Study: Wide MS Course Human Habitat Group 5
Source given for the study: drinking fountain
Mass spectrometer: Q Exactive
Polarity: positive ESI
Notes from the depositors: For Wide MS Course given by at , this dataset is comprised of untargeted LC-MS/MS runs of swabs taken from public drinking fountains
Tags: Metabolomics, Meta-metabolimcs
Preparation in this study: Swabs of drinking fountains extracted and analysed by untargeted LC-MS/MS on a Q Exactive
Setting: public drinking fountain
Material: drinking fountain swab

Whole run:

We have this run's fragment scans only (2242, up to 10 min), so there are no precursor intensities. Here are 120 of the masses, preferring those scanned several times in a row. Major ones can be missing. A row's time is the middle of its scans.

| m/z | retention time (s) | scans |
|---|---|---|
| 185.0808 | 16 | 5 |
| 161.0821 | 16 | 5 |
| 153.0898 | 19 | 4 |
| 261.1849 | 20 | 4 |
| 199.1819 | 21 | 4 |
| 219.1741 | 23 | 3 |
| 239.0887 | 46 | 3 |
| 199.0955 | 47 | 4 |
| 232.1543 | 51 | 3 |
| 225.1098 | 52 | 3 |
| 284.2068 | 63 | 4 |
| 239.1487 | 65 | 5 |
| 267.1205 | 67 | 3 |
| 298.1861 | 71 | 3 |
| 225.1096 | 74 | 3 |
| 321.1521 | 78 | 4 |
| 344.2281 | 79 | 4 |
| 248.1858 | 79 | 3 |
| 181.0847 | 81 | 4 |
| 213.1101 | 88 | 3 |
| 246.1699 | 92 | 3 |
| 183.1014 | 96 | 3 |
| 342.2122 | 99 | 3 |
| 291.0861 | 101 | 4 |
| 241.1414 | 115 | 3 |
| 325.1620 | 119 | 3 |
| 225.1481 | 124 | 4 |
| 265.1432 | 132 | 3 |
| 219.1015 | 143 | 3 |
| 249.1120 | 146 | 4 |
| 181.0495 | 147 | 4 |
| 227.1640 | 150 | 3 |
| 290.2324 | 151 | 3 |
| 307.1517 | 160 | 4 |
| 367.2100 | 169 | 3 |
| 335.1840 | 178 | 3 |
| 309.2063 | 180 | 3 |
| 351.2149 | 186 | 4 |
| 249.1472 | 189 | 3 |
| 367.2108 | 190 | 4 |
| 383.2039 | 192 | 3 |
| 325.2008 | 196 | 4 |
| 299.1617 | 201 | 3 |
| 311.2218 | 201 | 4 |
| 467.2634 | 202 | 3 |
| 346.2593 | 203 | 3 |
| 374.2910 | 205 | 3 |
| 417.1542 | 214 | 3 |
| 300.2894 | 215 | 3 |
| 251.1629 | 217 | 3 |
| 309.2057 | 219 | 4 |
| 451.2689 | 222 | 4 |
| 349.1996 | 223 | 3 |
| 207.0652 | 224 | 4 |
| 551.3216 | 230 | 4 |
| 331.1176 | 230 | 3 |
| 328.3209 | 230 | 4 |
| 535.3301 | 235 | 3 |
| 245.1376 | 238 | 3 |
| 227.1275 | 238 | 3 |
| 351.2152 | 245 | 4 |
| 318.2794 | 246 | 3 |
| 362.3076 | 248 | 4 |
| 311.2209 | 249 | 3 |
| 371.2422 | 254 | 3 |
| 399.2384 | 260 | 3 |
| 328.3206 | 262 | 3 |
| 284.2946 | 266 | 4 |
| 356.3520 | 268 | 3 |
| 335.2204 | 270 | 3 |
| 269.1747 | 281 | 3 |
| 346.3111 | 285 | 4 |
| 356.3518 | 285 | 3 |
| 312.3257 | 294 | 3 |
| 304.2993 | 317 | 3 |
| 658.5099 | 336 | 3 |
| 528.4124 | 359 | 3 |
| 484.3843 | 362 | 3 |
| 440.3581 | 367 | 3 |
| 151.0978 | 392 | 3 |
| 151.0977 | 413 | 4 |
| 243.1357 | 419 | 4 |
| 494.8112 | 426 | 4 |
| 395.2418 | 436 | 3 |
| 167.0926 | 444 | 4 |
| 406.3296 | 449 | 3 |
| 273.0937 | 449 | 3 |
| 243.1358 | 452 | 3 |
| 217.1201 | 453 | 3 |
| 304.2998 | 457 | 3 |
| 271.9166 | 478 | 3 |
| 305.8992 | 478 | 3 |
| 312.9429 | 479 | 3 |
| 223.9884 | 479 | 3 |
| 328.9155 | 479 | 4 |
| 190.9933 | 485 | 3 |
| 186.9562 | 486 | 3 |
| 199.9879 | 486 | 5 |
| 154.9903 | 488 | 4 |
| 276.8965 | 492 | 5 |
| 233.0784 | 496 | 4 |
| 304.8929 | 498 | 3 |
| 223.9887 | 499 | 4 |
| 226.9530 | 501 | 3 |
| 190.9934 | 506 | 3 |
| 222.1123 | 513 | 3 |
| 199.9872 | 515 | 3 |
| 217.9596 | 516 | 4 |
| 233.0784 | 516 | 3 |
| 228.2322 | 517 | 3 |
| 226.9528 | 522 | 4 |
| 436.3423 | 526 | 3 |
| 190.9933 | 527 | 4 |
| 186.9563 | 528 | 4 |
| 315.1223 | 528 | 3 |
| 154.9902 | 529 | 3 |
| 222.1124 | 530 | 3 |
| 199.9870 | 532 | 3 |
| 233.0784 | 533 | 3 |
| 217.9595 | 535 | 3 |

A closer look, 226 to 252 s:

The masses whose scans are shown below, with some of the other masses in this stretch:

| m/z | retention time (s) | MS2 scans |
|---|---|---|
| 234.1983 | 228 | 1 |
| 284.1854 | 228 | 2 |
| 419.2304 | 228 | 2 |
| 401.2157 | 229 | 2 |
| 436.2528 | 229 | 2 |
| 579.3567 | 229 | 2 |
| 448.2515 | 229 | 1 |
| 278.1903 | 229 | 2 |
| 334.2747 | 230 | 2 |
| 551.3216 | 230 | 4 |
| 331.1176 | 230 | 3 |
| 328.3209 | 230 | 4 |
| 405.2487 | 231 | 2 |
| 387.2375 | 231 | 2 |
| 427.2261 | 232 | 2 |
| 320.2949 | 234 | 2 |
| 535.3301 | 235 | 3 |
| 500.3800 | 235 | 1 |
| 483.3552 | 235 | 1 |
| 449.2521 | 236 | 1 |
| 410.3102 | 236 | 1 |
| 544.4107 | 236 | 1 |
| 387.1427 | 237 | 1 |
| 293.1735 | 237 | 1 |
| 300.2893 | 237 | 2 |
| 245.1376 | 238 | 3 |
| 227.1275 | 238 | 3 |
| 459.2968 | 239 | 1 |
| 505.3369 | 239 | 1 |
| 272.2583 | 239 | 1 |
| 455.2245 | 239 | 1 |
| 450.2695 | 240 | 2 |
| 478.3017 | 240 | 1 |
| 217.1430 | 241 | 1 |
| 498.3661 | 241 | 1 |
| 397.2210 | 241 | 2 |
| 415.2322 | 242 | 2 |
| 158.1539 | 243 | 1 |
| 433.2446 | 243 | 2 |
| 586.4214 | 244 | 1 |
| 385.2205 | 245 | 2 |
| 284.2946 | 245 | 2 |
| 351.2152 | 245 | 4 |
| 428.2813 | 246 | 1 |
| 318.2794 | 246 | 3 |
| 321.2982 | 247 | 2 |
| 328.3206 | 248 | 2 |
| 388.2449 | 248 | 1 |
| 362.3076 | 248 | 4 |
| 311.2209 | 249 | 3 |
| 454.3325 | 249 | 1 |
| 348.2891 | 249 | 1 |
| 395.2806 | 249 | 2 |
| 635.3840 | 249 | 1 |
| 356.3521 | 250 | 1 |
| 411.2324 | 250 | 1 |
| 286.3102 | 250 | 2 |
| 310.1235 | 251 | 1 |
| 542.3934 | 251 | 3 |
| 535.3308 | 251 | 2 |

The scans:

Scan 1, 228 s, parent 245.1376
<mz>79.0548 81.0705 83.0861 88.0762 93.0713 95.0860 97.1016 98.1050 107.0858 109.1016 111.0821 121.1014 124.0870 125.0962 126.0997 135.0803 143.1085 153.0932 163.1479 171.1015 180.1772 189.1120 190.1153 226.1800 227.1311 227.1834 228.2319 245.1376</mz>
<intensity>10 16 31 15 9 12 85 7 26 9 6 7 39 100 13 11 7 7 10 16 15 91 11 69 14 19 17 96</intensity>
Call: Ion formula probably C12H21O5+.
Fragment ions: 245.1376: precursor; 189.1120: C9H17O4+ loss of C3H4O; 171.1015: C9H15O3+ loss of C3H6O2; 135.0803: C9H11O+; 125.0962: C8H13O+ loss of C4H8O4; 121.1014: C9H13+ loss of C3H8O5; 109.1016: C8H13+ loss of C4H8O5; 107.0858: C8H11+ loss of C4H10O5; 97.1016: C7H13+ loss of C5H8O5; 95.0860: C7H11+ loss of C5H10O5; 83.0861: C6H11+ loss of C6H10O5; 81.0705: C6H9+ loss of C6H12O5; 79.0548: C6H7+ loss of C6H14O5

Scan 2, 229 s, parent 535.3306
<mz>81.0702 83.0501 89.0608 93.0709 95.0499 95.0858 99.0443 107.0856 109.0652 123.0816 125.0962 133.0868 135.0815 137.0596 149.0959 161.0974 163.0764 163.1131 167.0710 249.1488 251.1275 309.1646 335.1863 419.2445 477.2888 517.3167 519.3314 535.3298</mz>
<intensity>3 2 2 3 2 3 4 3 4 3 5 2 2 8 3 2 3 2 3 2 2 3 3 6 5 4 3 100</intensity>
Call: Low-mass fragments fit 167.0710 C9H11O3+, 149.0959 C10H13O+, 125.0962 C8H13O+, 109.0652 C7H9O+, 107.0856 C8H11+, 99.0443 C5H7O2+, 95.0858 C7H11+, 81.0702 C6H9+.

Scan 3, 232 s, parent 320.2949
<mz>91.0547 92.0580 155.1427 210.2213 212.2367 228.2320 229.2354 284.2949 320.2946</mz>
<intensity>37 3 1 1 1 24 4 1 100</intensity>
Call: Likely formula C21H38NO ([M]+, ion C21H38NO+). Class: Benzene and substituted derivatives.
Fragment ions: 320.2946: precursor; 228.2320: C14H30NO+ loss of C7H8; 91.0547: C7H7+

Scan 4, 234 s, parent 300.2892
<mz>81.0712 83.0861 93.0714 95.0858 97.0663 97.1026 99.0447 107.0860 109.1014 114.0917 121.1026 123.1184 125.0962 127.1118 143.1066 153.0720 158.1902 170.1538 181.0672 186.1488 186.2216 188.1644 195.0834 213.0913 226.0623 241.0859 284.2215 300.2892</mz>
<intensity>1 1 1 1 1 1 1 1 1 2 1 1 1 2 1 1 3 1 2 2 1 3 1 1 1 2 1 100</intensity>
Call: Likely formula C18H38NO2 ([M]+, ion C18H38NO2+).
Fragment ions: 300.2892: precursor; 188.1644: C10H22NO2+ loss of C8H16; 186.2216: C12H28N+ loss of C6H10O2; 186.1488: C10H20NO2+ loss of C8H18; 170.1538: C10H20NO+ loss of C8H18O; 158.1902: C10H24N+ loss of C8H14O2; 143.1066: C8H15O2+ loss of C10H23N; 127.1118: C8H15O+ loss of C10H23NO; 125.0962: C8H13O+; 114.0917: C6H12NO+ loss of C12H26O; 109.1014: C8H13+; 107.0860: C8H11+; 99.0447: C5H7O2+; 95.0858: C7H11+; 83.0861: C6H11+
Chance of each structure for C18H38NO2 [M]+: CCCCCCCC[N+](C)(C)CCCCCCCC(=O)O (in silico), p=21%; other, p=79%

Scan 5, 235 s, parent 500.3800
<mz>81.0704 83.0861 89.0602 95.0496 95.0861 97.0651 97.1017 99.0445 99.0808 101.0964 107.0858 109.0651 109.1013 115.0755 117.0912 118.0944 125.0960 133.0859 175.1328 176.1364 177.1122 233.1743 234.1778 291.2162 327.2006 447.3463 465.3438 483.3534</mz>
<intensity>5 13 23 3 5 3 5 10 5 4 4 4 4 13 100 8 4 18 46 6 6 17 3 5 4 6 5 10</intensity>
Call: Likely PPG (8), CC(O)COC(C)COC(C)COC(C)COC(C)COC(C)COC(C)COC(C)CO (C24H50O9, [M+NH4]+). Class: Organooxygen compounds.
Fragment ions: 483.3534: C24H51O9+ loss of NH3; 465.3438: C24H49O8+ loss of H2O + NH3; 327.2006: C14H31O8+ loss of C10H23NO; 233.1743: C12H25O4+; 177.1122: C8H17O4+; 175.1328: C9H19O3+; 133.0859: C6H13O3+; 125.0960: C8H13O+; 117.0912: C6H13O2+; 115.0755: C6H11O2+; 99.0808: C6H11O+; 99.0445: C5H7O2+; 97.1017: C7H13+; 95.0861: C7H11+; 89.0602: C4H9O2+ (piece *COC(C)CO); 83.0861: C6H11+; 81.0704: C6H9+
Chance of each structure for C24H50O9 [M+NH4]+: PPG (8), CC(O)COC(C)COC(C)COC(C)COC(C)COC(C)COC(C)COC(C)CO, p=71%; OCCCOCCCOCCCOCCCOCCCOCCCOCCCOCCCO, p=5%; CC(O)COC(C)COC(C)COC(C)COCC(C)OCC(C)OCC(C)OCC(C)O, p=4%; other, p=20%

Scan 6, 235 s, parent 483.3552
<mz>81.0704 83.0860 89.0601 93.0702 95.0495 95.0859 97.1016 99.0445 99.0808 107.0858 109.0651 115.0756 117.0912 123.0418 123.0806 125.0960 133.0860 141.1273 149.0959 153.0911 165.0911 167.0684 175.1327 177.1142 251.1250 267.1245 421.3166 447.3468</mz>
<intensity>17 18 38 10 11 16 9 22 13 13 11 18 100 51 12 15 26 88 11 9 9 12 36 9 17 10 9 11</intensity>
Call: Comes out with scan 5, and the two masses fit one molecule, C24H50O9, as [M+NH4]+ there and [M+H]+ here. Without that clue: Low-mass fragments fit 149.0959 C10H13O+, 141.1273 C9H17O+, 133.0860 C6H13O3+, 125.0960 C8H13O+, 123.0806 C8H11O+, 117.0912 C6H13O2+, 115.0756 C6H11O2+, 109.0651 C7H9O+, 107.0858 C8H11+, 99.0808 C6H11O+, 99.0445 C5H7O2+, 97.1016 C7H13+, 95.0859 C7H11+, 95.0495 C6H7O+, 93.0702 C7H9+, 89.0601 C4H9O2+, 83.0860 C6H11+, 81.0704 C6H9+. Commonly read as 133.0860 (polyethylene glycol unit), 89.0601 (polyethylene glycol unit), though other structures fit.

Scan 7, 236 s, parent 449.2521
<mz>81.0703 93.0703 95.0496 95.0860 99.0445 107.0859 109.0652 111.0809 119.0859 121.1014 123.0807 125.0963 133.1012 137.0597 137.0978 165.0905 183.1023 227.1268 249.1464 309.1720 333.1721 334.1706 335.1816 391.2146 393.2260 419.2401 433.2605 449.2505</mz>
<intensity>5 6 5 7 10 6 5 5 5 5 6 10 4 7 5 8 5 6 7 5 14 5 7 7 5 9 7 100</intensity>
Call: Low-mass fragments fit 133.1012 C10H13+, 125.0963 C8H13O+, 123.0807 C8H11O+, 121.1014 C9H13+, 119.0859 C9H11+, 111.0809 C7H11O+, 109.0652 C7H9O+, 107.0859 C8H11+, 99.0445 C5H7O2+, 95.0860 C7H11+, 95.0496 C6H7O+, 93.0703 C7H9+, 81.0703 C6H9+.

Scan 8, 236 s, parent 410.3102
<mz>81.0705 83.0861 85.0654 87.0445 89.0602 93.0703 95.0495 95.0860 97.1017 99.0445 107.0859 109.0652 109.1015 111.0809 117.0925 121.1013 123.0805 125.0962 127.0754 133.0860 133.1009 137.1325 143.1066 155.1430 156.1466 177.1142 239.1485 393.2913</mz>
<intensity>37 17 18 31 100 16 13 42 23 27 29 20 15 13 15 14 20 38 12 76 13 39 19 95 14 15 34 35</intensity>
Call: Candidate ion formulas, none certain: C20H44NO7+ 0.71. Top candidate: [M+NH4]+ of C20H40O7. If C20H44NO7+: peaks explained: 239.1485 C10H23O6+, 155.1430 C10H19O+, 143.1066 C8H15O2+, 137.1325 C10H17+, 133.1009 C10H13+, 133.0860 C6H13O3+, 127.0754 C7H11O2+, 125.0962 C8H13O+, 123.0805 C8H11O+, 121.1013 C9H13+, 111.0809 C7H11O+, 109.1015 C8H13+, 109.0652 C7H9O+, 107.0859 C8H11+, 99.0445 C5H7O2+, 97.1017 C7H13+, 95.0860 C7H11+, 95.0495 C6H7O+, 93.0703 C7H9+, 89.0602 C4H9O2+, 87.0445 C4H7O2+, 85.0654 C5H9O+, 83.0861 C6H11+, 81.0705 C6H9+.

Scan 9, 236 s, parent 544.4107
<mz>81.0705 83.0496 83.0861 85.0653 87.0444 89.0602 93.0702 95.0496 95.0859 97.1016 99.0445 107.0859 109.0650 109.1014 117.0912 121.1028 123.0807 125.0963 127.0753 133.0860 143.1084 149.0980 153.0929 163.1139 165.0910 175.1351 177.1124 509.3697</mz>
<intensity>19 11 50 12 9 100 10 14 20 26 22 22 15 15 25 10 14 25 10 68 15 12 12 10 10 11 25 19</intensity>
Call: Low-mass fragments fit 133.0860 C6H13O3+, 127.0753 C7H11O2+, 125.0963 C8H13O+, 123.0807 C8H11O+, 117.0912 C6H13O2+, 109.1014 C8H13+, 109.0650 C7H9O+, 107.0859 C8H11+, 99.0445 C5H7O2+, 97.1016 C7H13+, 95.0859 C7H11+, 95.0496 C6H7O+, 93.0702 C7H9+, 89.0602 C4H9O2+, 87.0444 C4H7O2+, 85.0653 C5H9O+, 83.0861 C6H11+, 83.0496 C5H7O+, 81.0705 C6H9+. Commonly read as 133.0860 (polyethylene glycol unit), 89.0602 (polyethylene glycol unit), though other structures fit.

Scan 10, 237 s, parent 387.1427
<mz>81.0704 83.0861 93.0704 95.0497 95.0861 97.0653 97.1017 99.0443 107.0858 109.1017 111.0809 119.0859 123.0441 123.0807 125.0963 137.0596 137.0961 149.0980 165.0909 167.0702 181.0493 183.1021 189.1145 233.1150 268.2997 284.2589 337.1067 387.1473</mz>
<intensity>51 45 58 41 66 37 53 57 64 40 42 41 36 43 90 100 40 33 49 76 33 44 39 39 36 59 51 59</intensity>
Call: Candidate ion formulas, none certain: C21H23O7+ 0.57. Top candidate: [M+H]+ of C21H22O7. If C21H23O7+: assigned ions: 337.1067 C20H17O5+, 183.1021 C10H15O3+, 181.0493 C9H9O4+, 167.0702 C9H11O3+, 165.0909 C10H13O2+, 137.0961 C9H13O+, 137.0596 C8H9O2+, 125.0963 C8H13O+, 123.0807 C8H11O+, 123.0441 C7H7O2+, 119.0859 C9H11+, 111.0809 C7H11O+, 109.1017 C8H13+, 107.0858 C8H11+, 99.0443 C5H7O2+, 97.1017 C7H13+, 97.0653 C6H9O+, 95.0861 C7H11+, 95.0497 C6H7O+, 93.0704 C7H9+, 83.0861 C6H11+, 81.0704 C6H9+.

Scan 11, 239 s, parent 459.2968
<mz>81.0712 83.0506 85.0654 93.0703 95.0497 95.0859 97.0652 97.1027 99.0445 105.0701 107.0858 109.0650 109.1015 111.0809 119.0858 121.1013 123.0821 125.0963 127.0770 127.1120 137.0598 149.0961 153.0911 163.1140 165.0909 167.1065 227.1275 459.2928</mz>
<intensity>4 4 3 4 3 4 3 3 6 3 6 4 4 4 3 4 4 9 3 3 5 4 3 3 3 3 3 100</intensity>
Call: Low-mass fragments fit 149.0961 C10H13O+, 127.1120 C8H15O+, 125.0963 C8H13O+, 121.1013 C9H13+, 119.0858 C9H11+, 111.0809 C7H11O+, 109.1015 C8H13+, 109.0650 C7H9O+, 107.0858 C8H11+, 105.0701 C8H9+, 99.0445 C5H7O2+, 97.0652 C6H9O+, 95.0859 C7H11+, 95.0497 C6H7O+, 93.0703 C7H9+, 85.0654 C5H9O+. Candidate ion formulas, none certain: C24H43O8+ 0.09. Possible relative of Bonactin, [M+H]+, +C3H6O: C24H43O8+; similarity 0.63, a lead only.

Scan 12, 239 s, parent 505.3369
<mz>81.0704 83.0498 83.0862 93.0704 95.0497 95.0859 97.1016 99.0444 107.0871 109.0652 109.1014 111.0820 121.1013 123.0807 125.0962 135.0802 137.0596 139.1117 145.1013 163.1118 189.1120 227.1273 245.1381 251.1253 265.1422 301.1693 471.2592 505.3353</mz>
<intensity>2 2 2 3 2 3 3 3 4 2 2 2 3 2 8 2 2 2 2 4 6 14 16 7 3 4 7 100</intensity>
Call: Elutes with scan 5, and together they fit one molecule, C24H50O9, as [M+NH4]+ there and [M+Na]+ here. [M+Na]+ of C24H50O9; a weak lead is PPG (8), CC(O)COC(C)COC(C)COC(C)COC(C)COC(C)COC(C)COC(C)CO or something close to it. Another ion of the same compound would help confirm this.
Fragment ions: 505.3353: precursor; 245.1381: C12H21O5+; 227.1273: C12H19O4+; 189.1120: C9H17O4+; 163.1118: C11H15O+; 145.1013: C11H13+; 139.1117: C9H15O+; 137.0596: C8H9O2+; 135.0802: C9H11O+; 125.0962: C8H13O+; 123.0807: C8H11O+; 121.1013: C9H13+; 109.1014: C8H13+; 109.0652: C7H9O+; 99.0444: C5H7O2+; 97.1016: C7H13+; 95.0859: C7H11+; 95.0497: C6H7O+; 93.0704: C7H9+; 83.0862: C6H11+; 83.0498: C5H7O+; 81.0704: C6H9+

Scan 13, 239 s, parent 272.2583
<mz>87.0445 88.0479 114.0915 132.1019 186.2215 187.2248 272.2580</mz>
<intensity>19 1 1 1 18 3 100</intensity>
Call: Likely 3-carboxypropyl-decyl-dimethylazanium, CCCCCCCCCC[N+](C)(C)CCCC(=O)O or a close isomer (C16H34NO2, [M]+). Class: Fatty Acyls.
Fragment ions: 272.2580: precursor; 186.2215: C12H28N+ loss of C4H6O2; 132.1019: C6H14NO2+ loss of C10H20; 114.0915: C6H12NO+ loss of C10H22O; 87.0445: C4H7O2+ loss of C12H27N

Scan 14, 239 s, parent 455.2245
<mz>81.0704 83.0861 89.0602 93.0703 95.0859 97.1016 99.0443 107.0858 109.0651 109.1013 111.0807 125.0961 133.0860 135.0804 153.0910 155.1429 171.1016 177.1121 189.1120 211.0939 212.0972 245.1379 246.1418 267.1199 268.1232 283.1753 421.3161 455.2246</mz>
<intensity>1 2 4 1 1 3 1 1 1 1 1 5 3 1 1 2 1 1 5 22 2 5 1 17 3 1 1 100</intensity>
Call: Ion formula probably C21H36NaO9+.
Fragment ions: 455.2246: precursor; 283.1753: C12H27O7+ loss of C9H9NaO2; 267.1199: C12H20NaO5+ loss of C9H16O4; 245.1379: C12H21O5+; 211.0939: C9H16NaO4+; 189.1120: C9H17O4+; 177.1121: C8H17O4+; 171.1016: C9H15O3+; 155.1429: C10H19O+; 133.0860: C6H13O3+; 125.0961: C8H13O+; 107.0858: C8H11+; 97.1016: C7H13+; 95.0859: C7H11+; 89.0602: C4H9O2+; 83.0861: C6H11+; 81.0704: C6H9+

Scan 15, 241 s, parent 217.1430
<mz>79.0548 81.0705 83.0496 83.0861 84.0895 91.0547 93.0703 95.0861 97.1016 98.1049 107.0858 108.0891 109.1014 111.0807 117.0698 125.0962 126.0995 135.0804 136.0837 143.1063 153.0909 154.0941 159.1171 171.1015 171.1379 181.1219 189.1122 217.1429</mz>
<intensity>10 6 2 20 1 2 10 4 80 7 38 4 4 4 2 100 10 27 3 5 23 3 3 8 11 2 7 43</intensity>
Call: [M+H]+ of C11H20O4; best candidate, uncertain: azelaic acid monoethyl ester, CCOC(=O)CCCCCCCC(=O)O.
Fragment ions: 217.1429: precursor; 189.1122: C9H17O4+ loss of C2H4; 171.1379: C10H19O2+ loss of CH2O2; 171.1015: C9H15O3+ loss of C2H6O; 153.0909: C9H13O2+; 143.1063: C8H15O2+ loss of C3H6O2; 135.0804: C9H11O+; 125.0962: C8H13O+ loss of C3H8O3; 107.0858: C8H11+; 97.1016: C7H13+ loss of C4H8O4; 93.0703: C7H9+; 83.0861: C6H11+ loss of C5H10O4; 81.0705: C6H9+ loss of C5H12O4; 79.0548: C6H7+
Chance of each structure for C11H20O4 [M+H]+: azelaic acid monoethyl ester, CCOC(=O)CCCCCCCC(=O)O, p=55%; Undecanedioic acid, O=C(O)CCCCCCCCCC(=O)O, p=3%; other, p=42%

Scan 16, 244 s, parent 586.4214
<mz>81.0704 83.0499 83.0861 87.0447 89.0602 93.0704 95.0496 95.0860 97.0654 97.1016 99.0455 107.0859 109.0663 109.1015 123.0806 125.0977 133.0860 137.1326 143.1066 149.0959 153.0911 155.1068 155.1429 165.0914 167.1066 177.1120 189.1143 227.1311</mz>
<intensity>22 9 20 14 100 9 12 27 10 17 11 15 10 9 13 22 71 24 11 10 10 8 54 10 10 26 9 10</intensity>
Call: Low-mass fragments fit 165.0914 C10H13O2+, 155.1429 C10H19O+, 155.1068 C9H15O2+, 149.0959 C10H13O+, 143.1066 C8H15O2+, 137.1326 C10H17+, 133.0860 C6H13O3+, 123.0806 C8H11O+, 109.1015 C8H13+, 107.0859 C8H11+, 97.1016 C7H13+, 97.0654 C6H9O+, 95.0860 C7H11+, 95.0496 C6H7O+, 93.0704 C7H9+, 89.0602 C4H9O2+, 87.0447 C4H7O2+, 83.0861 C6H11+, 83.0499 C5H7O+, 81.0704 C6H9+. Commonly read as 133.0860 (polyethylene glycol unit), 89.0602 (polyethylene glycol unit), though other structures fit.

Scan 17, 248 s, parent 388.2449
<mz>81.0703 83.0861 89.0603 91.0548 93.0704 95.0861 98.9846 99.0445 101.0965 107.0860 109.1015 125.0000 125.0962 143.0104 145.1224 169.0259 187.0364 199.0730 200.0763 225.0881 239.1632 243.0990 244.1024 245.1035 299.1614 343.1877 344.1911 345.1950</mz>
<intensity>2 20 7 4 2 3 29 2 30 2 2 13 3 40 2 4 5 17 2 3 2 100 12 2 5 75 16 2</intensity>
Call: Likely formula C16H35O7P ([M+NH4]+, ion C16H39NO7P+).
Fragment ions: 343.1877: C14H32O7P+ loss of C2H7N; 299.1614: C12H28O6P+ loss of C4H11NO; 243.0990: C8H20O6P+ loss of C8H19NO; 199.0730: C6H16O5P+ loss of C10H23NO2; 187.0364: C4H12O6P+; 169.0259: C4H10O5P+; 143.0104: C2H8O5P+; 125.0000: C2H6O4P+; 101.0965: C6H13O+; 98.9846: H4O4P+; 91.0548: C7H7+; 89.0603: C4H9O2+; 83.0861: C6H11+

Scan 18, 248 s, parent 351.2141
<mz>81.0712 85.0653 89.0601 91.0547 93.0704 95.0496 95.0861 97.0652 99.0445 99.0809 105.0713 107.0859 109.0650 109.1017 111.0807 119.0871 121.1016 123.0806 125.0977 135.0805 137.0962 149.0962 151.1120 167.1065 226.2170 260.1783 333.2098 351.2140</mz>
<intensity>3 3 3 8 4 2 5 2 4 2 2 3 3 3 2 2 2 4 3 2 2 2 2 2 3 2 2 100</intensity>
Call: Low-mass fragments fit 151.1120 C10H15O+, 149.0962 C10H13O+, 137.0962 C9H13O+, 135.0805 C9H11O+, 123.0806 C8H11O+, 121.1016 C9H13+, 111.0807 C7H11O+, 109.1017 C8H13+, 109.0650 C7H9O+, 107.0859 C8H11+, 99.0809 C6H11O+, 99.0445 C5H7O2+, 97.0652 C6H9O+, 95.0861 C7H11+, 95.0496 C6H7O+, 93.0704 C7H9+, 91.0547 C7H7+, 89.0601 C4H9O2+, 85.0653 C5H9O+. Commonly read as 91.0547 (benzyl or tropylium), 89.0601 (polyethylene glycol unit), though other structures fit.

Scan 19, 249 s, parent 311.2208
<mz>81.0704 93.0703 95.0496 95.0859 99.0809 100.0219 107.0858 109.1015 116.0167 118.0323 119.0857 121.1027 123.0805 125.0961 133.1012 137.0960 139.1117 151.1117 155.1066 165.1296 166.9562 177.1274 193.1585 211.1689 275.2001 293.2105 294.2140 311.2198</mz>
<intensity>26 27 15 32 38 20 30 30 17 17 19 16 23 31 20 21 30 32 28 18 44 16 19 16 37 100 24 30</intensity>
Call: Ion formula probably C18H31O4+.
Fragment ions: 311.2198: precursor; 293.2105: C18H29O3+ loss of H2O; 275.2001: C18H27O2+ loss of 2 H2O; 211.1689: C13H23O2+ loss of C5H8O2; 193.1585: C13H21O+ loss of C5H10O3; 177.1274: C12H17O+ loss of C6H14O3; 155.1066: C9H15O2+ loss of C9H16O2; 151.1117: C10H15O+ loss of C8H16O3; 139.1117: C9H15O+ loss of C9H16O3; 137.0960: C9H13O+ loss of C9H18O3; 133.1012: C10H13+ loss of C8H18O4; 125.0961: C8H13O+ loss of C10H18O3; 123.0805: C8H11O+ loss of C10H20O3; 119.0857: C9H11+ loss of C9H20O4; 109.1015: C8H13+; 107.0858: C8H11+; 99.0809: C6H11O+; 95.0859: C7H11+; 95.0496: C6H7O+; 93.0703: C7H9+; 81.0704: C6H9+

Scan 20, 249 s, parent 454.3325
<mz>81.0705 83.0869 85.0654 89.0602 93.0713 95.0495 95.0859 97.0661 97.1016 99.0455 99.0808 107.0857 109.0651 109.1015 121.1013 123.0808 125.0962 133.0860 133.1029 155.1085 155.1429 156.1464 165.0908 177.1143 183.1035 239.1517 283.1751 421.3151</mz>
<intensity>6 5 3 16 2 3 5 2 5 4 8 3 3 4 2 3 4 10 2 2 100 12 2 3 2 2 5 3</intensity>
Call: Low-mass fragments fit 155.1429 C10H19O+, 133.0860 C6H13O3+, 99.0808 C6H11O+, 95.0859 C7H11+, 89.0602 C4H9O2+, 81.0705 C6H9+. Commonly read as 89.0602 (polyethylene glycol unit), though other structures fit.

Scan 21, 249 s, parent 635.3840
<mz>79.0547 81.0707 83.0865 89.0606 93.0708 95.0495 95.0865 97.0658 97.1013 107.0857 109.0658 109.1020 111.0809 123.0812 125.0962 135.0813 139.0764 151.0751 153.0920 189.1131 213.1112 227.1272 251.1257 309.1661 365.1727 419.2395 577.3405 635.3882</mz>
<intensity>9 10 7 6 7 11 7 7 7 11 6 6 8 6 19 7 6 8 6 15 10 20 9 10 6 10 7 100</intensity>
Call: Low-mass fragments fit 125.0962 C8H13O+, 111.0809 C7H11O+, 107.0857 C8H11+, 97.1013 C7H13+, 95.0495 C6H7O+, 79.0547 C6H7+.

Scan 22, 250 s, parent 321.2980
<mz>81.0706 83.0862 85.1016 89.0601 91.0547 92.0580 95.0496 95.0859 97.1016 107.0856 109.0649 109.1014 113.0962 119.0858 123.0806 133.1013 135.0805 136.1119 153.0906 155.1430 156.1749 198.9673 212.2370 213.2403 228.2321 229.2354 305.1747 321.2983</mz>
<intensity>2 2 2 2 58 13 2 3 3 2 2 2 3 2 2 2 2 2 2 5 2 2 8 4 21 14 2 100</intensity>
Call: Ion formula probably C21H38NO+. What was isolated is the M+1 isotope of that ion.

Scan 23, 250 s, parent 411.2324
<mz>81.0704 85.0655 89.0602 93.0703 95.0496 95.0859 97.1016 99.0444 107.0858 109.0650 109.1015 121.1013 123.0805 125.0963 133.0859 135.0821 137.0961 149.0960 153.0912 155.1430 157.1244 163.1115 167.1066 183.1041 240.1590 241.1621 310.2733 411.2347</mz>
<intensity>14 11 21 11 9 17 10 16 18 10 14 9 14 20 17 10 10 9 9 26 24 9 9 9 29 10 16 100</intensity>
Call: Low-mass fragments fit 163.1115 C11H15O+, 155.1430 C10H19O+, 149.0960 C10H13O+, 137.0961 C9H13O+, 133.0859 C6H13O3+, 125.0963 C8H13O+, 123.0805 C8H11O+, 121.1013 C9H13+, 109.1015 C8H13+, 109.0650 C7H9O+, 107.0858 C8H11+, 99.0444 C5H7O2+, 97.1016 C7H13+, 95.0859 C7H11+, 95.0496 C6H7O+, 93.0703 C7H9+, 89.0602 C4H9O2+, 85.0655 C5H9O+, 81.0704 C6H9+. Commonly read as 133.0859 (polyethylene glycol unit), 89.0602 (polyethylene glycol unit), though other structures fit.

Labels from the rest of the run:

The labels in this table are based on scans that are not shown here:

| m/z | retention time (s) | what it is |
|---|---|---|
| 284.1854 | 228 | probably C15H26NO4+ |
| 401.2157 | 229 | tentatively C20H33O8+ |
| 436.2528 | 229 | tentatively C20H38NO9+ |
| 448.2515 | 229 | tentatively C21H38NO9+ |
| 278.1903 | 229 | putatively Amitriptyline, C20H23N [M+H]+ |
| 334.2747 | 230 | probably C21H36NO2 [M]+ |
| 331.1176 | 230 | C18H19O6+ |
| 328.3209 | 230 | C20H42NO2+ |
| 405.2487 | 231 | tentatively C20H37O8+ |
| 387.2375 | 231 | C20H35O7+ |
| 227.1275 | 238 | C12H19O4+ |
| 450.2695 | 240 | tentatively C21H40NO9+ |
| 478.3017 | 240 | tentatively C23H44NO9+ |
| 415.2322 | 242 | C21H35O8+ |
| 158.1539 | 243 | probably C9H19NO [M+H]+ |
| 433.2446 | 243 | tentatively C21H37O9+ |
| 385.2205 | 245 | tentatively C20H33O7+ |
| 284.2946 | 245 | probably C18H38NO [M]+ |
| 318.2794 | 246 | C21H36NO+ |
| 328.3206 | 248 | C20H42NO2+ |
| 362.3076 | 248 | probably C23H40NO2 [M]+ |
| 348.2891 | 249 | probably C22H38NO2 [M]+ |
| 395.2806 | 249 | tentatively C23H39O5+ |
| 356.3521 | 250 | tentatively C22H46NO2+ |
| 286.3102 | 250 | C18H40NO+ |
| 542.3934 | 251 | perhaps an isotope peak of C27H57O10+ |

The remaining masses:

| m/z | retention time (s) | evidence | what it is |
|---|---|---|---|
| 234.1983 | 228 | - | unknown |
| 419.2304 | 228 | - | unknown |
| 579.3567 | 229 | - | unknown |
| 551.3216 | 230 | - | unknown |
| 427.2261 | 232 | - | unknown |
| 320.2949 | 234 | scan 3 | probably C21H38NO [M]+ |
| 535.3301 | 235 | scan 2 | unknown |
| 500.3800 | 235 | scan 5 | likely PPG (8), C24H50O9 [M+NH4]+, usually a lab contaminant |
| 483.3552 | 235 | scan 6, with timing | probably [M+H]+ of the molecule that gives 500.3800 (likely PPG (8)), usually a lab contaminant |
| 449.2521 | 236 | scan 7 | unknown |
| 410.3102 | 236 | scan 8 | unknown |
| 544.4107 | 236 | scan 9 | unknown |
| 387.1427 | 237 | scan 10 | unknown |
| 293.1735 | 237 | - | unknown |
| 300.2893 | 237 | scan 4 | probably C18H38NO2 [M]+ |
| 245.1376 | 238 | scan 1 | tentatively C12H21O5+ |
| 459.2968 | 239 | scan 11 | unknown |
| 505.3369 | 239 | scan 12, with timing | probably [M+Na]+ of the molecule that gives 500.3800 (likely PPG (8)), usually a lab contaminant |
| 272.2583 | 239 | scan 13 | likely 3-carboxypropyl-decyl-dimethylazanium or an isomer, C16H34NO2 [M]+, usually a lab contaminant |
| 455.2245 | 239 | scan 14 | tentatively C21H36NaO9+ |
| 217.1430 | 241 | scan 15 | tentatively azelaic acid monoethyl ester, C11H20O4 [M+H]+ |
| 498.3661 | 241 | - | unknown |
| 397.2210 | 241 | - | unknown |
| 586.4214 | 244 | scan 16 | unknown |
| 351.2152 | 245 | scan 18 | unknown |
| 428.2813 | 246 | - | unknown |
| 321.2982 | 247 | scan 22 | perhaps an isotope peak of C21H38NO+ |
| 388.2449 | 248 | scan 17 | probably C16H35O7P [M+NH4]+ |
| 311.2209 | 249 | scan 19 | tentatively C18H31O4+ |
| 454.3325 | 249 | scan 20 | unknown |
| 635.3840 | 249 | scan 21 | unknown |
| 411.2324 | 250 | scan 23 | unknown |
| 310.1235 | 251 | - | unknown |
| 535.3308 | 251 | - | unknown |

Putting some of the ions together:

- At 235 s, 3 masses probably come from one molecule, likely PPG (8) (C24H50O9), usually a lab contaminant: 500.3800 [M+NH4]+, 483.3552 [M+H]+ and 505.3369 [M+Na]+.